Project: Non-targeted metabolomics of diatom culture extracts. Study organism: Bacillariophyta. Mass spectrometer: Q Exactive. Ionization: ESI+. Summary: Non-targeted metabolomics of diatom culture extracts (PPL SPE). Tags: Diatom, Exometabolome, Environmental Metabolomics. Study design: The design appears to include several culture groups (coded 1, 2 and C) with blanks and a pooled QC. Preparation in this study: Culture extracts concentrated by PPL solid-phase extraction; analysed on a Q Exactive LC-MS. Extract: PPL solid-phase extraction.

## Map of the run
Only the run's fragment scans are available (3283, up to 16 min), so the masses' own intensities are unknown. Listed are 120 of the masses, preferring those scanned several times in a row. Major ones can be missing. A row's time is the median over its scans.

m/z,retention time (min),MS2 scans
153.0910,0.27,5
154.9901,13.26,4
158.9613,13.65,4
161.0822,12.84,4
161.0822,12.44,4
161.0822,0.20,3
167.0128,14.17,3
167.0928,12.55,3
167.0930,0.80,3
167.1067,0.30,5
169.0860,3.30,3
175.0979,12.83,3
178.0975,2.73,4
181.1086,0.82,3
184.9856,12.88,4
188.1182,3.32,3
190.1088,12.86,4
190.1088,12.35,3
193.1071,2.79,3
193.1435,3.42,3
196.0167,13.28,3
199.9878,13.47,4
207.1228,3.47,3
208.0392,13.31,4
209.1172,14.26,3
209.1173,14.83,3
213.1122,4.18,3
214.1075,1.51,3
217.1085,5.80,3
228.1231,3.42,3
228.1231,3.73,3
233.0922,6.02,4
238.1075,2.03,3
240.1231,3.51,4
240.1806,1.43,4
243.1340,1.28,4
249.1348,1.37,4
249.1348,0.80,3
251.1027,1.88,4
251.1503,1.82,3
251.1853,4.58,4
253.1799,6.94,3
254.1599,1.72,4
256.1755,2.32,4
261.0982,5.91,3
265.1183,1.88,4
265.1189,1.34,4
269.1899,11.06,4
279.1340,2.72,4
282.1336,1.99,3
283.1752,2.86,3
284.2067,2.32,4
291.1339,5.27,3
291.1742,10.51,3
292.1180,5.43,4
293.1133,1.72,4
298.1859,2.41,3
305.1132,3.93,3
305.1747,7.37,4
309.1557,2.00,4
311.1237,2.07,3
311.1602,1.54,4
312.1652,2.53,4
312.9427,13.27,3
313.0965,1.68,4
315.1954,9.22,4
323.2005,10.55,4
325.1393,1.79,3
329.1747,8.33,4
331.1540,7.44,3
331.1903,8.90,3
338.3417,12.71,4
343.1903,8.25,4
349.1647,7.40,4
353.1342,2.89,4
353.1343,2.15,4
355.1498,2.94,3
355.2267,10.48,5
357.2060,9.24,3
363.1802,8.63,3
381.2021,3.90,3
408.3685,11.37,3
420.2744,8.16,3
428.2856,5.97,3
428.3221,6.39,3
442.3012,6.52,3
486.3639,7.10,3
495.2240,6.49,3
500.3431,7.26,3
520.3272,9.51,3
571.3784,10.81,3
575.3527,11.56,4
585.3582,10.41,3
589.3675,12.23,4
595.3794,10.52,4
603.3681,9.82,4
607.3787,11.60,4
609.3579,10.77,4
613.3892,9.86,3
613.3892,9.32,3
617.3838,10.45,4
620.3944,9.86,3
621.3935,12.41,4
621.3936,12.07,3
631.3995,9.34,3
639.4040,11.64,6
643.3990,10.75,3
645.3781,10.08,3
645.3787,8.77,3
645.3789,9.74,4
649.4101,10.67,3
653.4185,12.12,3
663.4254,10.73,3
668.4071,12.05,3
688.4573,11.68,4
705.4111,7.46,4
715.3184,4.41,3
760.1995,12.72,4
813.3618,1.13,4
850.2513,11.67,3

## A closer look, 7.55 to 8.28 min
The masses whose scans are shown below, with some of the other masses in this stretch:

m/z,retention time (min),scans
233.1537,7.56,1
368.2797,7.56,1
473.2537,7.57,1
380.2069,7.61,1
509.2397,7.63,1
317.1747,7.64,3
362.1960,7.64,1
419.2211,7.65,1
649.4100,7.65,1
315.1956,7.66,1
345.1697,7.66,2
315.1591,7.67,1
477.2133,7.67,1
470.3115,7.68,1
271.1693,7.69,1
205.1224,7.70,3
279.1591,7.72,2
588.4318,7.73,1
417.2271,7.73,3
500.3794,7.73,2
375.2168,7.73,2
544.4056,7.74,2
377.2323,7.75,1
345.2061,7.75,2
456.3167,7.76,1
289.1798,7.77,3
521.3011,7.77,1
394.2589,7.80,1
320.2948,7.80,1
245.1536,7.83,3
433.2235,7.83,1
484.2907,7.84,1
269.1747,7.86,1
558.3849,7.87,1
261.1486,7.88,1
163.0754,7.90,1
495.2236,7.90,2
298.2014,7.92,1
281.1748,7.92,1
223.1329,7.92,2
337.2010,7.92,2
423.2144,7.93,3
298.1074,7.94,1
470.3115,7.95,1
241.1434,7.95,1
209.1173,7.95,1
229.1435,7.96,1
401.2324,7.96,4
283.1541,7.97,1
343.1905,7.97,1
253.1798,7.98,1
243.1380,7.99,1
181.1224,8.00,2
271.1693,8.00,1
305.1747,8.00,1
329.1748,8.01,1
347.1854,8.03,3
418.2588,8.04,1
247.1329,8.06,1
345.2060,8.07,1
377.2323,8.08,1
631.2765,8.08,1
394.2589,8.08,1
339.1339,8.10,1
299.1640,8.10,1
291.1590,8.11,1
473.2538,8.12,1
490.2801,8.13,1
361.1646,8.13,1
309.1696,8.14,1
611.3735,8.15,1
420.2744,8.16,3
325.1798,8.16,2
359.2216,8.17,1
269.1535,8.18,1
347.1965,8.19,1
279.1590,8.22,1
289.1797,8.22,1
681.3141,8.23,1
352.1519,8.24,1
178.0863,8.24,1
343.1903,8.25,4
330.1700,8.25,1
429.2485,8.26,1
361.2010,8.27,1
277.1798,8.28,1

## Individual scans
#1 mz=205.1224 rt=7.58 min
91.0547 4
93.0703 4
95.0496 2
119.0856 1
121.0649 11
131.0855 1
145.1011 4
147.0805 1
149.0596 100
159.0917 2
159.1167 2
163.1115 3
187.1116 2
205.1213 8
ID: Ion formula C13H17O2+; adduct and structure open. Estimated probability 1.00.
Annotated peaks: 205.1213 C13H17O2+ (precursor) | 149.0596 C9H9O2+ (C4H8 lost) | 121.0649 C8H9O+ (C5H8O lost)

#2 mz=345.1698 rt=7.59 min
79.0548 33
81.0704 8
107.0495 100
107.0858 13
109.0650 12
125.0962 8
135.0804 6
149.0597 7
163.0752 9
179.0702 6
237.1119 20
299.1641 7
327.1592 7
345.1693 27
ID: Ion formula C20H25O5+; adduct and structure open. Estimated probability 1.00.
Annotated peaks: 345.1693 C20H25O5+ (precursor) | 327.1592 C20H23O4+ (H2O lost) | 299.1641 C19H23O3+ (CH2O2 lost) | 237.1119 C13H17O4+ | 179.0702 C10H11O3+ | 163.0752 C10H11O2+ | 149.0597 C9H9O2+ | 125.0962 C8H13O+ | 109.0650 C7H9O+ | 107.0858 C8H11+ | 107.0495 C7H7O+ | 81.0704 C6H9+ | 79.0548 C6H7+

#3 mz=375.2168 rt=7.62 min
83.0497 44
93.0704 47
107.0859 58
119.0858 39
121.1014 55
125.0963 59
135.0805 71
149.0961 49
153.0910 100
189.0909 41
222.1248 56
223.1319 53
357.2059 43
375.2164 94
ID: Ion formula probably C22H31O5+. Another ion of the same compound would help confirm this. Estimated probability 0.69.
Annotated peaks: 375.2164 C22H31O5+ (precursor) | 357.2059 C22H29O4+ (H2O lost) | 222.1248 C13H18O3+• | 189.0909 C12H13O2+ | 153.0910 C9H13O2+ | 125.0963 C8H13O+ | 119.0858 C9H11+ | 107.0859 C8H11+ | 93.0704 C7H9+ | 83.0497 C5H7O+

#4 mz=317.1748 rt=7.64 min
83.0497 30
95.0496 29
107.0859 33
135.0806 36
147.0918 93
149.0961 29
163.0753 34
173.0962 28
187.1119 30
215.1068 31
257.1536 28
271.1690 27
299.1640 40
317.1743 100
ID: Ion formula C19H25O4+; adduct and structure open. Estimated probability 1.00.
Annotated peaks: 317.1743 C19H25O4+ (precursor) | 299.1640 C19H23O3+ (H2O lost) | 271.1690 C18H23O2+ (CH2O2 lost) | 257.1536 C17H21O2+ (C2H4O2 lost) | 215.1068 C14H15O2+ | 187.1119 C13H15O+ | 173.0962 C12H13O+ | 163.0753 C10H11O2+ | 107.0859 C8H11+ | 95.0496 C6H7O+ | 83.0497 C5H7O+

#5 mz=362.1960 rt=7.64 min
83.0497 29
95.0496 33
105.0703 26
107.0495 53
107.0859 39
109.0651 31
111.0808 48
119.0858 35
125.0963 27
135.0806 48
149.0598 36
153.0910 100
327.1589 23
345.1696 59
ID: Likely formula C20H24O5 ([M+NH4]+, ion C20H28NO5+). Estimated probability 0.96.
Annotated peaks: 345.1696 C20H25O5+ (NH3 lost) | 327.1589 C20H23O4+ (H2O + NH3 lost) | 153.0910 C9H13O2+ | 149.0598 C9H9O2+ | 125.0963 C8H13O+ | 119.0858 C9H11+ | 111.0808 C7H11O+ | 109.0651 C7H9O+ | 107.0859 C8H11+ | 107.0495 C7H7O+ | 105.0703 C8H9+ | 95.0496 C6H7O+ | 83.0497 C5H7O+

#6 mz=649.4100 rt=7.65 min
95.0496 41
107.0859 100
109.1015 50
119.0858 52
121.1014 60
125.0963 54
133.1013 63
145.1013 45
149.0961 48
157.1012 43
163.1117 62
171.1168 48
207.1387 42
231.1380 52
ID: Likely formula C40H56O7 ([M+H]+, ion C40H57O7+). Estimated probability 0.73.
Annotated peaks: 231.1380 C15H19O2+ | 207.1387 C13H19O2+ | 171.1168 C13H15+ | 163.1117 C11H15O+ | 157.1012 C12H13+ | 125.0963 C8H13O+ | 119.0858 C9H11+ | 109.1015 C8H13+ | 107.0859 C8H11+ | 95.0496 C6H7O+

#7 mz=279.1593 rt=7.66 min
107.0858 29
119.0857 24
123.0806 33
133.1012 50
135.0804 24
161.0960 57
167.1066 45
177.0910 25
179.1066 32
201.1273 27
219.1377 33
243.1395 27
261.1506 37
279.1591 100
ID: Ion formula C16H23O4+; adduct and structure open. Estimated probability 0.99.
Annotated peaks: 279.1591 C16H23O4+ (precursor) | 219.1377 C14H19O2+ (C2H4O2 lost) | 201.1273 C14H17O+ (C2H6O3 lost) | 179.1066 C11H15O2+ | 177.0910 C11H13O2+ | 167.1066 C10H15O2+ | 161.0960 C11H13O+ | 119.0857 C9H11+ | 107.0858 C8H11+
Ranked candidates for C16H22O4 [M+H]+: COC(=O)C=C(C)C=CC12OC1(C)CC(=O)CC2(C)C, p=0.15 | CC(C=CC1(O)C(C)=C(C)C(=O)CC1(C)C)=CC(=O)O, p=0.10 | CC(C=O)=CC(C)C1OC2(C)OC(C=CC23CO3)C1C, p=0.05 | 1-(1,6,6-triacetyl-3,4-dimethylcyclohex-3-en-1-yl)ethanone, CC(=O)C1(C(C)=O)CC(C)=C(C)CC1(C(C)=O)C(C)=O, p=0.03 | none of these, p=0.67

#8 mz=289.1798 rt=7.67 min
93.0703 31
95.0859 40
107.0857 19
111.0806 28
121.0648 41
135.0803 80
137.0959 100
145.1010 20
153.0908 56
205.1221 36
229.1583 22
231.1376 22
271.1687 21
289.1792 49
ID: Ion formula C18H25O3+; adduct and structure open. Estimated probability 1.00.
Annotated peaks: 289.1792 C18H25O3+ (precursor) | 271.1687 C18H23O2+ (H2O lost) | 231.1376 C15H19O2+ (C3H6O lost) | 229.1583 C16H21O+ (C2H4O2 lost) | 205.1221 C13H17O2+ (C5H8O lost) | 153.0908 C9H13O2+ | 137.0959 C9H13O+ | 121.0648 C8H9O+ | 111.0806 C7H11O+ | 107.0857 C8H11+ | 95.0859 C7H11+ | 93.0703 C7H9+

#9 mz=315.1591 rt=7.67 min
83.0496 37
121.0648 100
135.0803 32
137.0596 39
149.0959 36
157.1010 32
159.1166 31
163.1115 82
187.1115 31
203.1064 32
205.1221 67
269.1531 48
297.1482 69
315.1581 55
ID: Ion formula C19H23O4+; adduct and structure open. Estimated probability 1.00.
Annotated peaks: 315.1581 C19H23O4+ (precursor) | 297.1482 C19H21O3+ (H2O lost) | 269.1531 C18H21O2+ (CH2O2 lost) | 205.1221 C13H17O2+ | 203.1064 C13H15O2+ | 187.1115 C13H15O+ | 163.1115 C11H15O+ | 159.1166 C12H15+ | 157.1010 C12H13+ | 137.0596 C8H9O2+ | 121.0648 C8H9O+ | 83.0496 C5H7O+

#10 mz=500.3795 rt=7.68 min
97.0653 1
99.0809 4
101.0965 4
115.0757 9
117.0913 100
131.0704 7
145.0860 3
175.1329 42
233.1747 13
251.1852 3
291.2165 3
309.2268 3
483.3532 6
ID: Likely PPG (8), CC(O)COC(C)COC(C)COC(C)COC(C)COC(C)COC(C)COC(C)CO (C24H50O9, [M+NH4]+). Estimated probability 0.77. Likely class: Organooxygen compounds.
Annotated peaks: 483.3532 C24H51O9+ (NH3 lost) | 233.1747 C12H25O4+ | 175.1329 C9H19O3+ | 131.0704 C6H11O3+ | 117.0913 C6H13O2+ | 115.0757 C6H11O2+
Ranked candidates for C24H50O9 [M+NH4]+: PPG (8), CC(O)COC(C)COC(C)COC(C)COC(C)COC(C)COC(C)COC(C)CO, p=0.77 | OCCCOCCCOCCCOCCCOCCCOCCCOCCCOCCCO, p=0.05 | CC(O)COC(C)COC(C)COC(C)COCC(C)OCC(C)OCC(C)OCC(C)O, p=0.04 | none of these, p=0.14

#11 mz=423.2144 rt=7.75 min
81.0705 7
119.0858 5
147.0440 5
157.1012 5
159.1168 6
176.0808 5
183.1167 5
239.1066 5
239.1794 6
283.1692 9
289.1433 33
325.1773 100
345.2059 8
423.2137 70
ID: Ion formula probably C24H32NaO5+. Another ion of the same compound would help confirm this. Estimated probability 0.65.
Annotated peaks: 423.2137 C24H32NaO5+ (precursor) | 345.2059 C21H29O4+ (C3H3NaO lost) | 325.1773 C19H26NaO3+ (C5H6O2 lost) | 289.1433 C17H21O4+ | 283.1692 C19H23O2+ | 239.1794 C18H23+ | 239.1066 C16H15O2+ | 183.1167 C14H15+ | 159.1168 C12H15+ | 157.1012 C12H13+ | 147.0440 C9H7O2+ | 119.0858 C9H11+ | 81.0705 C6H9+

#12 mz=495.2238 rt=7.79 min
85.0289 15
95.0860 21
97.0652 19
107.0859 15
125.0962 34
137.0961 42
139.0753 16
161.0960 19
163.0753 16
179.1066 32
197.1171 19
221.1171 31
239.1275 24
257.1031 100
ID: Ion formula probably C26H31N4O6+. Another ion of the same compound would help confirm this. Estimated probability 0.87.
Annotated peaks: 239.1275 C13H19O4+ | 221.1171 C13H17O3+ | 197.1171 C11H17O3+ | 179.1066 C11H15O2+ | 163.0753 C10H11O2+ | 161.0960 C11H13O+ | 139.0753 C8H11O2+ | 137.0961 C9H13O+ | 125.0962 C8H13O+ | 107.0859 C8H11+ | 97.0652 C6H9O+ | 95.0860 C7H11+ | 85.0289 C4H5O2+

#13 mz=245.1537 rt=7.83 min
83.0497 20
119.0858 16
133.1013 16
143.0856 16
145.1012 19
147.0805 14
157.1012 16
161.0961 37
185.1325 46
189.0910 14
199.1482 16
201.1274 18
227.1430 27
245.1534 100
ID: Precursor loses H2O to 227.1430, CH2O2 to 199.1482, C4H8 to 189.0910, C2H4O2 to 185.1325. Low-mass fragments fit 157.1012 C12H13+, 143.0856 C11H11+, 119.0858 C9H11+.

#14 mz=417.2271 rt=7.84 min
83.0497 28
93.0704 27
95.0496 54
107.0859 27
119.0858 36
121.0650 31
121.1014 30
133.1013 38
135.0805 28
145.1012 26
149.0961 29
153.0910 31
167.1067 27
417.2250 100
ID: Formula candidates: C24H33O6+ 0.90. Under C24H33O6+: assigned product ions: 167.1067 C10H15O2+, 153.0910 C9H13O2+, 121.0650 C8H9O+, 119.0858 C9H11+, 107.0859 C8H11+, 95.0496 C6H7O+, 93.0704 C7H9+, 83.0497 C5H7O+.

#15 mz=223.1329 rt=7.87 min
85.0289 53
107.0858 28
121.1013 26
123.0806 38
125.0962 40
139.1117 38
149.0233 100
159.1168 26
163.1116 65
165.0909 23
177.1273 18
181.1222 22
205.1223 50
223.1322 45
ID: Likely formula C13H18O3 ([M+H]+, ion C13H19O3+). Estimated probability 0.85.
Annotated peaks: 223.1322 C13H19O3+ (precursor) | 205.1223 C13H17O2+ (H2O lost) | 181.1222 C11H17O2+ (C2H2O lost) | 177.1273 C12H17O+ (CH2O2 lost) | 165.0909 C10H13O2+ (C3H6O lost) | 163.1116 C11H15O+ (C2H4O2 lost) | 159.1168 C12H15+ (CH2O2 + H2O lost) | 139.1117 C9H15O+ (C4H4O2 lost) | 125.0962 C8H13O+ (C5H6O2 lost) | 107.0858 C8H11+ | 85.0289 C4H5O2+

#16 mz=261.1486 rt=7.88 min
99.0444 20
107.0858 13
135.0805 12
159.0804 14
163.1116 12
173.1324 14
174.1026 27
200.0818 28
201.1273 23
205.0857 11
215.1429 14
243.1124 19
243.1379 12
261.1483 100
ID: Likely formula C16H20O3 ([M+H]+, ion C16H21O3+). Estimated probability 0.73.
Annotated peaks: 261.1483 C16H21O3+ (precursor) | 243.1379 C16H19O2+ (H2O lost) | 215.1429 C15H19O+ (CH2O2 lost) | 205.0857 C12H13O3+ (C4H8 lost) | 201.1273 C14H17O+ (C2H4O2 lost) | 173.1324 C13H17+ (C3H4O3 lost) | 163.1116 C11H15O+ (C5H6O2 lost) | 159.0804 C11H11O+ | 107.0858 C8H11+ | 99.0444 C5H7O2+

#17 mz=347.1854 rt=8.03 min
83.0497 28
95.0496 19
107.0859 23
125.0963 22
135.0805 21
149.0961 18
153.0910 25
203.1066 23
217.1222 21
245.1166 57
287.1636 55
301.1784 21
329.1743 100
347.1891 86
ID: Precursor loses H2O to 329.1743, C2H4O2 to 287.1636. Low-mass fragments fit 125.0963 C8H13O+, 107.0859 C8H11+, 95.0496 C6H7O+, 83.0497 C5H7O+.

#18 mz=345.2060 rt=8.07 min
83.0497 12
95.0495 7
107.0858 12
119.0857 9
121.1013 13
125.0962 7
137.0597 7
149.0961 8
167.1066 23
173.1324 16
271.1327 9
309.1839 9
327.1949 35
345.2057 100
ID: Ion formula C21H29O4+; adduct and structure open. Estimated probability 1.00.
Annotated peaks: 345.2057 C21H29O4+ (precursor) | 327.1949 C21H27O3+ (H2O lost) | 271.1327 C17H19O3+ (C4H10O lost) | 173.1324 C13H17+ | 167.1066 C10H15O2+ | 137.0597 C8H9O2+ | 125.0962 C8H13O+ | 119.0857 C9H11+ | 107.0858 C8H11+ | 95.0495 C6H7O+ | 83.0497 C5H7O+

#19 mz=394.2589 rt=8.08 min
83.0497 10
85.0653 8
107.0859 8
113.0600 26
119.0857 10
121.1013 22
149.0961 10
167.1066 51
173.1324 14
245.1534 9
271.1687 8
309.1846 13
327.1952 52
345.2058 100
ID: Ion formula C22H36NO5+; adduct and structure open. Estimated probability 1.00.
Annotated peaks: 345.2058 C21H29O4+ | 327.1952 C21H27O3+ | 309.1846 C21H25O2+ | 245.1534 C16H21O2+ | 173.1324 C13H17+ | 167.1066 C10H15O2+ | 119.0857 C9H11+ | 113.0600 C6H9O2+ | 107.0859 C8H11+ | 85.0653 C5H9O+ | 83.0497 C5H7O+

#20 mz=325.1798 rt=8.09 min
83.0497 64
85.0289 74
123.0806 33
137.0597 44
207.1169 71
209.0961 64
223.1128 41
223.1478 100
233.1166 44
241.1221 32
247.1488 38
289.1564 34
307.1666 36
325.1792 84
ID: Ion formula C21H25O3+; adduct and structure open. Estimated probability 0.99.
Annotated peaks: 325.1792 C21H25O3+ (precursor) | 247.1488 C19H19+ (C2H6O3 lost) | 241.1221 C16H17O2+ (C5H8O lost) | 233.1166 C14H17O3+ (C7H8 lost) | 223.1478 C17H19+ | 223.1128 C16H15O+ | 209.0961 C15H13O+ | 207.1169 C16H15+ | 137.0597 C8H9O2+ | 85.0289 C4H5O2+ | 83.0497 C5H7O+

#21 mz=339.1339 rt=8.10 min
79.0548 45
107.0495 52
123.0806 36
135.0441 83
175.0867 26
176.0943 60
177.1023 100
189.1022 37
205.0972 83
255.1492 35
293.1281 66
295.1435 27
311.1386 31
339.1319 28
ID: Likely formula C19H18N2O4 ([M+H]+, ion C19H19N2O4+). Estimated probability 0.86.
Annotated peaks: 339.1319 C19H19N2O4+ (precursor) | 311.1386 C18H19N2O3+ (CO lost) | 295.1435 C18H19N2O2+ (CO2 lost) | 293.1281 C18H17N2O2+ (CH2O2 lost) | 255.1492 C16H19N2O+ (C3O3 lost) | 205.0972 C11H13N2O2+ | 189.1022 C11H13N2O+ | 177.1023 C10H13N2O+ | 176.0943 C10H12N2O+• | 175.0867 C10H11N2O+ | 135.0441 C8H7O2+ | 107.0495 C7H7O+ | 79.0548 C6H7+

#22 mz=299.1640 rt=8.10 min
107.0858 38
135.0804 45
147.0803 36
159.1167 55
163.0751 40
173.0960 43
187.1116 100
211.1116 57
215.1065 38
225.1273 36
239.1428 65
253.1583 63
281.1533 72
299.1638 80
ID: Ion formula C19H23O3+; adduct and structure open. Estimated probability 1.00.
Annotated peaks: 299.1638 C19H23O3+ (precursor) | 281.1533 C19H21O2+ (H2O lost) | 253.1583 C18H21O+ (CH2O2 lost) | 239.1428 C17H19O+ (C2H4O2 lost) | 225.1273 C16H17O+ (C3H6O2 lost) | 215.1065 C14H15O2+ (C5H8O lost) | 211.1116 C15H15O+ (C4H8O2 lost) | 187.1116 C13H15O+ | 173.0960 C12H13O+ | 163.0751 C10H11O2+ | 159.1167 C12H15+ | 147.0803 C10H11O+ | 107.0858 C8H11+

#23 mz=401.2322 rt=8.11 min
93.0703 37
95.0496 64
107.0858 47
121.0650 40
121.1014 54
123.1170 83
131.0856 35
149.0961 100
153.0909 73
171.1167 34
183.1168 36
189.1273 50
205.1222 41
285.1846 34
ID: Ion formula C24H33O5+; adduct and structure open. Estimated probability 1.00.
Annotated peaks: 285.1846 C19H25O2+ | 205.1222 C13H17O2+ | 189.1273 C13H17O+ | 183.1168 C14H15+ | 171.1167 C13H15+ | 153.0909 C9H13O2+ | 131.0856 C10H11+ | 123.1170 C9H15+ | 121.0650 C8H9O+ | 107.0858 C8H11+ | 95.0496 C6H7O+ | 93.0703 C7H9+

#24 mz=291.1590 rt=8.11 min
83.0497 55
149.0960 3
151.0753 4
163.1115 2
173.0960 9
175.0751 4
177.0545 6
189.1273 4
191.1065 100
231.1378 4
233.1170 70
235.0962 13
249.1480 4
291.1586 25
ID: Ion formula C17H23O4+; adduct and structure open. Estimated probability 0.99.
Annotated peaks: 291.1586 C17H23O4+ (precursor) | 235.0962 C13H15O4+ (C4H8 lost) | 233.1170 C14H17O3+ (C3H6O lost) | 191.1065 C12H15O2+ | 177.0545 C10H9O3+ | 175.0751 C11H11O2+ | 173.0960 C12H13O+ | 83.0497 C5H7O+

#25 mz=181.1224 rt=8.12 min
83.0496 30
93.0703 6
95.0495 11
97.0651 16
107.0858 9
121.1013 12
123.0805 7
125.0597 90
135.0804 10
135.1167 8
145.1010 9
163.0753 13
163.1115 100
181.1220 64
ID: Likely formula C11H16O2 ([M+H]+, ion C11H17O2+). Estimated probability 0.94.
Annotated peaks: 181.1220 C11H17O2+ (precursor) | 163.1115 C11H15O+ (H2O lost) | 135.1167 C10H15+ (CH2O2 lost) | 125.0597 C7H9O2+ (C4H8 lost) | 107.0858 C8H11+ (C3H6O2 lost) | 97.0651 C6H9O+ (C5H8O lost) | 95.0495 C6H7O+ (C5H10O lost) | 93.0703 C7H9+ (C4H8O2 lost) | 83.0496 C5H7O+ (C6H10O lost)
Ranked candidates for C11H16O2 [M+H]+: 3-methyl-1-(7-oxabicyclo[2.2.1]heptan-2-yl)but-2-en-1-one, CC(C)=CC(=O)C1CC2CCC1O2, p=0.10 | 2,2-dimethyl-5,6,7,8-tetrahydro-3H-chromen-4-one, CC1(C)CC(=O)C2=C(CCCC2)O1, p=0.06 | CC(C)=CC(=O)CC1CCCC1=O (in silico), p=0.03 | none of these, p=0.81

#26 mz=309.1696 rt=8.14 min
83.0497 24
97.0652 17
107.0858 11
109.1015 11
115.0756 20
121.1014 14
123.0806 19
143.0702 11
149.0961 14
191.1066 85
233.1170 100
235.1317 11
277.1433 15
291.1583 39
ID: Ion formula C17H25O5+; adduct and structure open. Estimated probability 0.99.
Annotated peaks: 277.1433 C16H21O4+ (CH4O lost) | 233.1170 C14H17O3+ (C3H8O2 lost) | 191.1066 C12H15O2+ | 143.0702 C7H11O3+ | 115.0756 C6H11O2+ | 109.1015 C8H13+ | 107.0858 C8H11+ | 97.0652 C6H9O+ | 83.0497 C5H7O+

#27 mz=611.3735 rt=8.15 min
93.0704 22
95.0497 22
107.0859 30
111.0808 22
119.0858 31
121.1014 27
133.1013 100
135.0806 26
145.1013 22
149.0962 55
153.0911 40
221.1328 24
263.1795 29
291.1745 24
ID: Ion formula C40H51O5+; adduct and structure open. Another ion of the same compound would help confirm this. Estimated probability 0.92.
Annotated peaks: 291.1745 C21H23O+ | 263.1795 C20H23+ | 221.1328 C17H17+ | 153.0911 C9H13O2+ | 119.0858 C9H11+ | 111.0808 C7H11O+ | 107.0859 C8H11+ | 95.0497 C6H7O+ | 93.0704 C7H9+

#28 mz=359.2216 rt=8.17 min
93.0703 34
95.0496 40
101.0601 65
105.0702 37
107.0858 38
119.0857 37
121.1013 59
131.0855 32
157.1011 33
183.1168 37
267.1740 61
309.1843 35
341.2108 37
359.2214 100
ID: Ion formula C22H31O4+; adduct and structure open. Estimated probability 1.00.
Annotated peaks: 359.2214 C22H31O4+ (precursor) | 341.2108 C22H29O3+ (H2O lost) | 309.1843 C21H25O2+ | 267.1740 C19H23O+ (C3H8O3 lost) | 183.1168 C14H15+ | 157.1011 C12H13+ | 131.0855 C10H11+ | 119.0857 C9H11+ | 107.0858 C8H11+ | 105.0702 C8H9+ | 101.0601 C5H9O2+ | 95.0496 C6H7O+ | 93.0703 C7H9+

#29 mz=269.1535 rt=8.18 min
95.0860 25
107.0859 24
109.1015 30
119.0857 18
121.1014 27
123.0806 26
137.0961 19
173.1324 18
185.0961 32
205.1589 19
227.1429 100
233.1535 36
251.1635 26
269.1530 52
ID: Ion formula C18H21O2+; adduct and structure open. Estimated probability 0.99.
Annotated peaks: 269.1530 C18H21O2+ (precursor) | 227.1429 C16H19O+ (C2H2O lost) | 185.0961 C13H13O+ (C5H8O lost) | 173.1324 C13H17+ (C5H4O2 lost) | 137.0961 C9H13O+ | 119.0857 C9H11+ | 109.1015 C8H13+ | 107.0859 C8H11+ | 95.0860 C7H11+

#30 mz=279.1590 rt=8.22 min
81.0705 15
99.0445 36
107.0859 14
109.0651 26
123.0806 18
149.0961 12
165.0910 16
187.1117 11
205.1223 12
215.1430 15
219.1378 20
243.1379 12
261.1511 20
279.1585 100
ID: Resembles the [M+H-H2O]+ spectrum of artemisinin (CC1CCC2C(C)C(=O)OC3OC4(C)CCC1C32OO4, m/z 265.1434); the precursor differs by +CH2. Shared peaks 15, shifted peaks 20. Ion formula C16H23O4+. The link is tentative.
Annotated peaks: 279.1585 C16H23O4+ (precursor) | 243.1379 C16H19O2+ (2 H2O lost) | 219.1378 C14H19O2+ (C2H4O2 lost) | 215.1430 C15H19O+ (CH2O2 + H2O lost) | 205.1223 C13H17O2+ (C3H6O2 lost) | 187.1117 C13H15O+ (C3H8O3 lost) | 165.0910 C10H13O2+ | 109.0651 C7H9O+ | 107.0859 C8H11+ | 81.0705 C6H9+

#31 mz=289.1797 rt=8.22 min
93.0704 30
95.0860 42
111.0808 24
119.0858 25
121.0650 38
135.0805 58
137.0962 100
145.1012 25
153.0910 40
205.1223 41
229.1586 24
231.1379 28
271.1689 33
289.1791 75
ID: Ion formula C18H25O3+; adduct and structure open. Estimated probability 1.00.
Annotated peaks: 289.1791 C18H25O3+ (precursor) | 271.1689 C18H23O2+ (H2O lost) | 231.1379 C15H19O2+ (C3H6O lost) | 229.1586 C16H21O+ (C2H4O2 lost) | 205.1223 C13H17O2+ (C5H8O lost) | 153.0910 C9H13O2+ | 137.0962 C9H13O+ | 121.0650 C8H9O+ | 119.0858 C9H11+ | 111.0808 C7H11O+ | 95.0860 C7H11+ | 93.0704 C7H9+

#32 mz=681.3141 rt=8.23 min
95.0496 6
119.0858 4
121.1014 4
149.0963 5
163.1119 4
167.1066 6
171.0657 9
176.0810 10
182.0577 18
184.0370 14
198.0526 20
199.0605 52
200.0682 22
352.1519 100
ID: Low-mass fragments fit 171.0657 C8H11O4+, 95.0496 C6H7O+.

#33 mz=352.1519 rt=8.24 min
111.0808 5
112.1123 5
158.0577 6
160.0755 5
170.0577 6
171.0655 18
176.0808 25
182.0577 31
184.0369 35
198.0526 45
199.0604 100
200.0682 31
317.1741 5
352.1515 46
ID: Likely formula C19H23NO4 ([M+Na]+, ion C19H23NNaO4+). Estimated probability 0.96.
Annotated peaks: 352.1515 C19H23NNaO4+ (precursor) | 200.0682 C10H11NNaO2+ | 199.0604 C10H10NNaO2+• | 198.0526 C10H9NNaO2+ | 184.0369 C9H7NNaO2+ | 182.0577 C10H9NNaO+ | 171.0655 C8H11O4+ | 170.0577 C9H9NNaO+ | 160.0755 C10H10NO+ | 158.0577 C8H9NNaO+ | 112.1123 C7H14N+ | 111.0808 C7H11O+

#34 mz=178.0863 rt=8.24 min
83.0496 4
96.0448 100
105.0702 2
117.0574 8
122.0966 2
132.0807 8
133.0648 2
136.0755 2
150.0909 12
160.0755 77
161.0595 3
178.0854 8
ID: Ion formula C10H12NO2+; adduct and structure open. Estimated probability 0.99.
Annotated peaks: 178.0854 C10H12NO2+ (precursor) | 160.0755 C10H10NO+ (H2O lost) | 150.0909 C9H12NO+ (CO lost) | 132.0807 C9H10N+ (CH2O2 lost) | 96.0448 C5H6NO+ (C5H6O lost)

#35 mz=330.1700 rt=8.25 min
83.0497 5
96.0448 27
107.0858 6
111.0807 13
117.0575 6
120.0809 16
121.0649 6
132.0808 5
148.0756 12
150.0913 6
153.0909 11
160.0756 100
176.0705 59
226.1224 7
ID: Appears at about the same time as scan 33, and the two masses fit one molecule, C19H23NO4, as [M+Na]+ there and [M+H]+ here. The ion is then C19H24NO4+.
Annotated peaks: 226.1224 C15H16NO+ | 176.0705 C10H10NO2+ | 160.0756 C10H10NO+ | 153.0909 C9H13O2+ | 150.0913 C9H12NO+ | 148.0756 C9H10NO+ | 132.0808 C9H10N+ | 121.0649 C8H9O+ | 120.0809 C8H10N+ | 111.0807 C7H11O+ | 107.0858 C8H11+ | 96.0448 C5H6NO+ | 83.0497 C5H7O+

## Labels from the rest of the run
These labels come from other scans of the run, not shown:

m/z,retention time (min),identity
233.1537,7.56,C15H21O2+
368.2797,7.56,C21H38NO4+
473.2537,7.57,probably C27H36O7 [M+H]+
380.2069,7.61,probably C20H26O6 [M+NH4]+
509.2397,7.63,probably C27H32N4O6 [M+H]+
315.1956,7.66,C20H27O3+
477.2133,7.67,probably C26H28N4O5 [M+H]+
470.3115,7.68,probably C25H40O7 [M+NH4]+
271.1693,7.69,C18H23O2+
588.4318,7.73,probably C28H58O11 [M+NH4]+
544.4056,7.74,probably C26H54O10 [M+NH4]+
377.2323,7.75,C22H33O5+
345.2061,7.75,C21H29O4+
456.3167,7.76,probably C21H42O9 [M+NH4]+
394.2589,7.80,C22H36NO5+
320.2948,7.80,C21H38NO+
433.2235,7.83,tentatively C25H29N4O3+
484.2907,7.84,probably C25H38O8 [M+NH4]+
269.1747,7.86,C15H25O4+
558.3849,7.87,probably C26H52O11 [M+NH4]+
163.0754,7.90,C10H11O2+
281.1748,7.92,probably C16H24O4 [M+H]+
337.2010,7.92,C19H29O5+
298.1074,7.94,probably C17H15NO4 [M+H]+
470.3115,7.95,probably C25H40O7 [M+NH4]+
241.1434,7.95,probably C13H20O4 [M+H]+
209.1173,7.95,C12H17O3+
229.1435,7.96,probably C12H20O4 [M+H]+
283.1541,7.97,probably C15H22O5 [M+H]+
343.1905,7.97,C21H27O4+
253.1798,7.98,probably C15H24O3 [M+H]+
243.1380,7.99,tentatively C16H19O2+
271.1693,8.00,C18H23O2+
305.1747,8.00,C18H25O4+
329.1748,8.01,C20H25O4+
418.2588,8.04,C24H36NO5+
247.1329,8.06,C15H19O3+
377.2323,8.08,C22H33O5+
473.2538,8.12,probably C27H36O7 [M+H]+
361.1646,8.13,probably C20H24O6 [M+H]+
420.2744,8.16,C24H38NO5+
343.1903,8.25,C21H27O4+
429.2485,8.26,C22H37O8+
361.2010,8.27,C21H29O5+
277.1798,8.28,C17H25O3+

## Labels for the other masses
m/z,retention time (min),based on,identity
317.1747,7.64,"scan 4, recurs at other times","C19H25O4+ (perhaps background, or a peak's tail)"
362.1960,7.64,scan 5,probably C20H24O5 [M+NH4]+
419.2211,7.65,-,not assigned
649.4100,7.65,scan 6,probably C40H56O7 [M+H]+
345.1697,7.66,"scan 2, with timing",probably [M+H-H2O]+ of the molecule that gives 380.2069 (C20H26O6)
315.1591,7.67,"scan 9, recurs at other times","C19H23O4+ (perhaps background, or a peak's tail)"
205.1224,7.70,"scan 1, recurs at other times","C13H17O2+ (perhaps background, or a peak's tail)"
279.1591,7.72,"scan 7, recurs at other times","C16H23O4+ (perhaps background, or a peak's tail)"
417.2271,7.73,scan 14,not assigned
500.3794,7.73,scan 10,"likely PPG (8), C24H50O9 [M+NH4]+, usually a lab contaminant"
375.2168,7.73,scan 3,tentatively C22H31O5+
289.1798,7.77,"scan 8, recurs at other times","C18H25O3+ (perhaps background, or a peak's tail)"
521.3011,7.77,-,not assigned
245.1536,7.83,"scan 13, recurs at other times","not assigned (perhaps background, or a peak's tail)"
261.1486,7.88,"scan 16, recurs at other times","probably C16H20O3 [M+H]+ (perhaps background, or a peak's tail)"
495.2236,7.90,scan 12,tentatively C26H31N4O6+
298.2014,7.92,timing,probably [M+NH4]+ of the molecule that gives 281.1748 (C16H24O4)
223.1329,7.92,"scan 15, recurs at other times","probably C13H18O3 [M+H]+ (perhaps background, or a peak's tail)"
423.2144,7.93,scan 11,tentatively C24H32NaO5+
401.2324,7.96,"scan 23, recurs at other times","C24H33O5+ (perhaps background, or a peak's tail)"
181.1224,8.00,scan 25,probably C11H16O2 [M+H]+
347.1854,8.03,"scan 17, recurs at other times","not assigned (perhaps background, or a peak's tail)"
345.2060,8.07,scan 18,C21H29O4+
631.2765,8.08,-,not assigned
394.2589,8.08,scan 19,C22H36NO5+
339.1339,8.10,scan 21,probably C19H18N2O4 [M+H]+
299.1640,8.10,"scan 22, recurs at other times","C19H23O3+ (perhaps background, or a peak's tail)"
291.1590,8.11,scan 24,C17H23O4+
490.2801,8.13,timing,probably [M+NH4]+ of the molecule that gives 473.2538 (C27H36O7)
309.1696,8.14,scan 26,C17H25O5+
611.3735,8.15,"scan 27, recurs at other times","probably C40H51O5+ (perhaps background, or a peak's tail)"
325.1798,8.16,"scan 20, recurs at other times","C21H25O3+ (perhaps background, or a peak's tail)"
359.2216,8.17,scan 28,C22H31O4+
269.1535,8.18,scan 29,C18H21O2+
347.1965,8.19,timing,probably [M+NH4]+ of the molecule that gives 330.1700 (C19H23NO4)
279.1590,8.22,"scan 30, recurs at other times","C16H23O4+ (perhaps background, or a peak's tail)"
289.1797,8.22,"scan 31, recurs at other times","C18H25O3+ (perhaps background, or a peak's tail)"
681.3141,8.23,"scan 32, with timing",probably [2M+Na]+ of the molecule that gives 330.1700 (C19H23NO4)
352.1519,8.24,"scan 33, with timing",probably [M+Na]+ of the molecule that gives 330.1700 (C19H23NO4)
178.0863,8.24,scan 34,C10H12NO2+
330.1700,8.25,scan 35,probably C19H23NO4 [M+H]+

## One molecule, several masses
- At 7.61 min, 2 masses probably come from one molecule, C20H26O6: 380.2069 [M+NH4]+ and 345.1697 [M+H-H2O]+.
- At 7.92 min, 2 masses probably come from one molecule, C16H24O4: 281.1748 [M+H]+ and 298.2014 [M+NH4]+.
- At 8.12 min, 2 masses probably come from one molecule, C27H36O7: 473.2538 [M+H]+ and 490.2801 [M+NH4]+.
- At 8.25 min, 4 masses probably come from one molecule, C19H23NO4: 330.1700 [M+H]+, 352.1519 [M+Na]+, 347.1965 [M+NH4]+ and 681.3141 [2M+Na]+.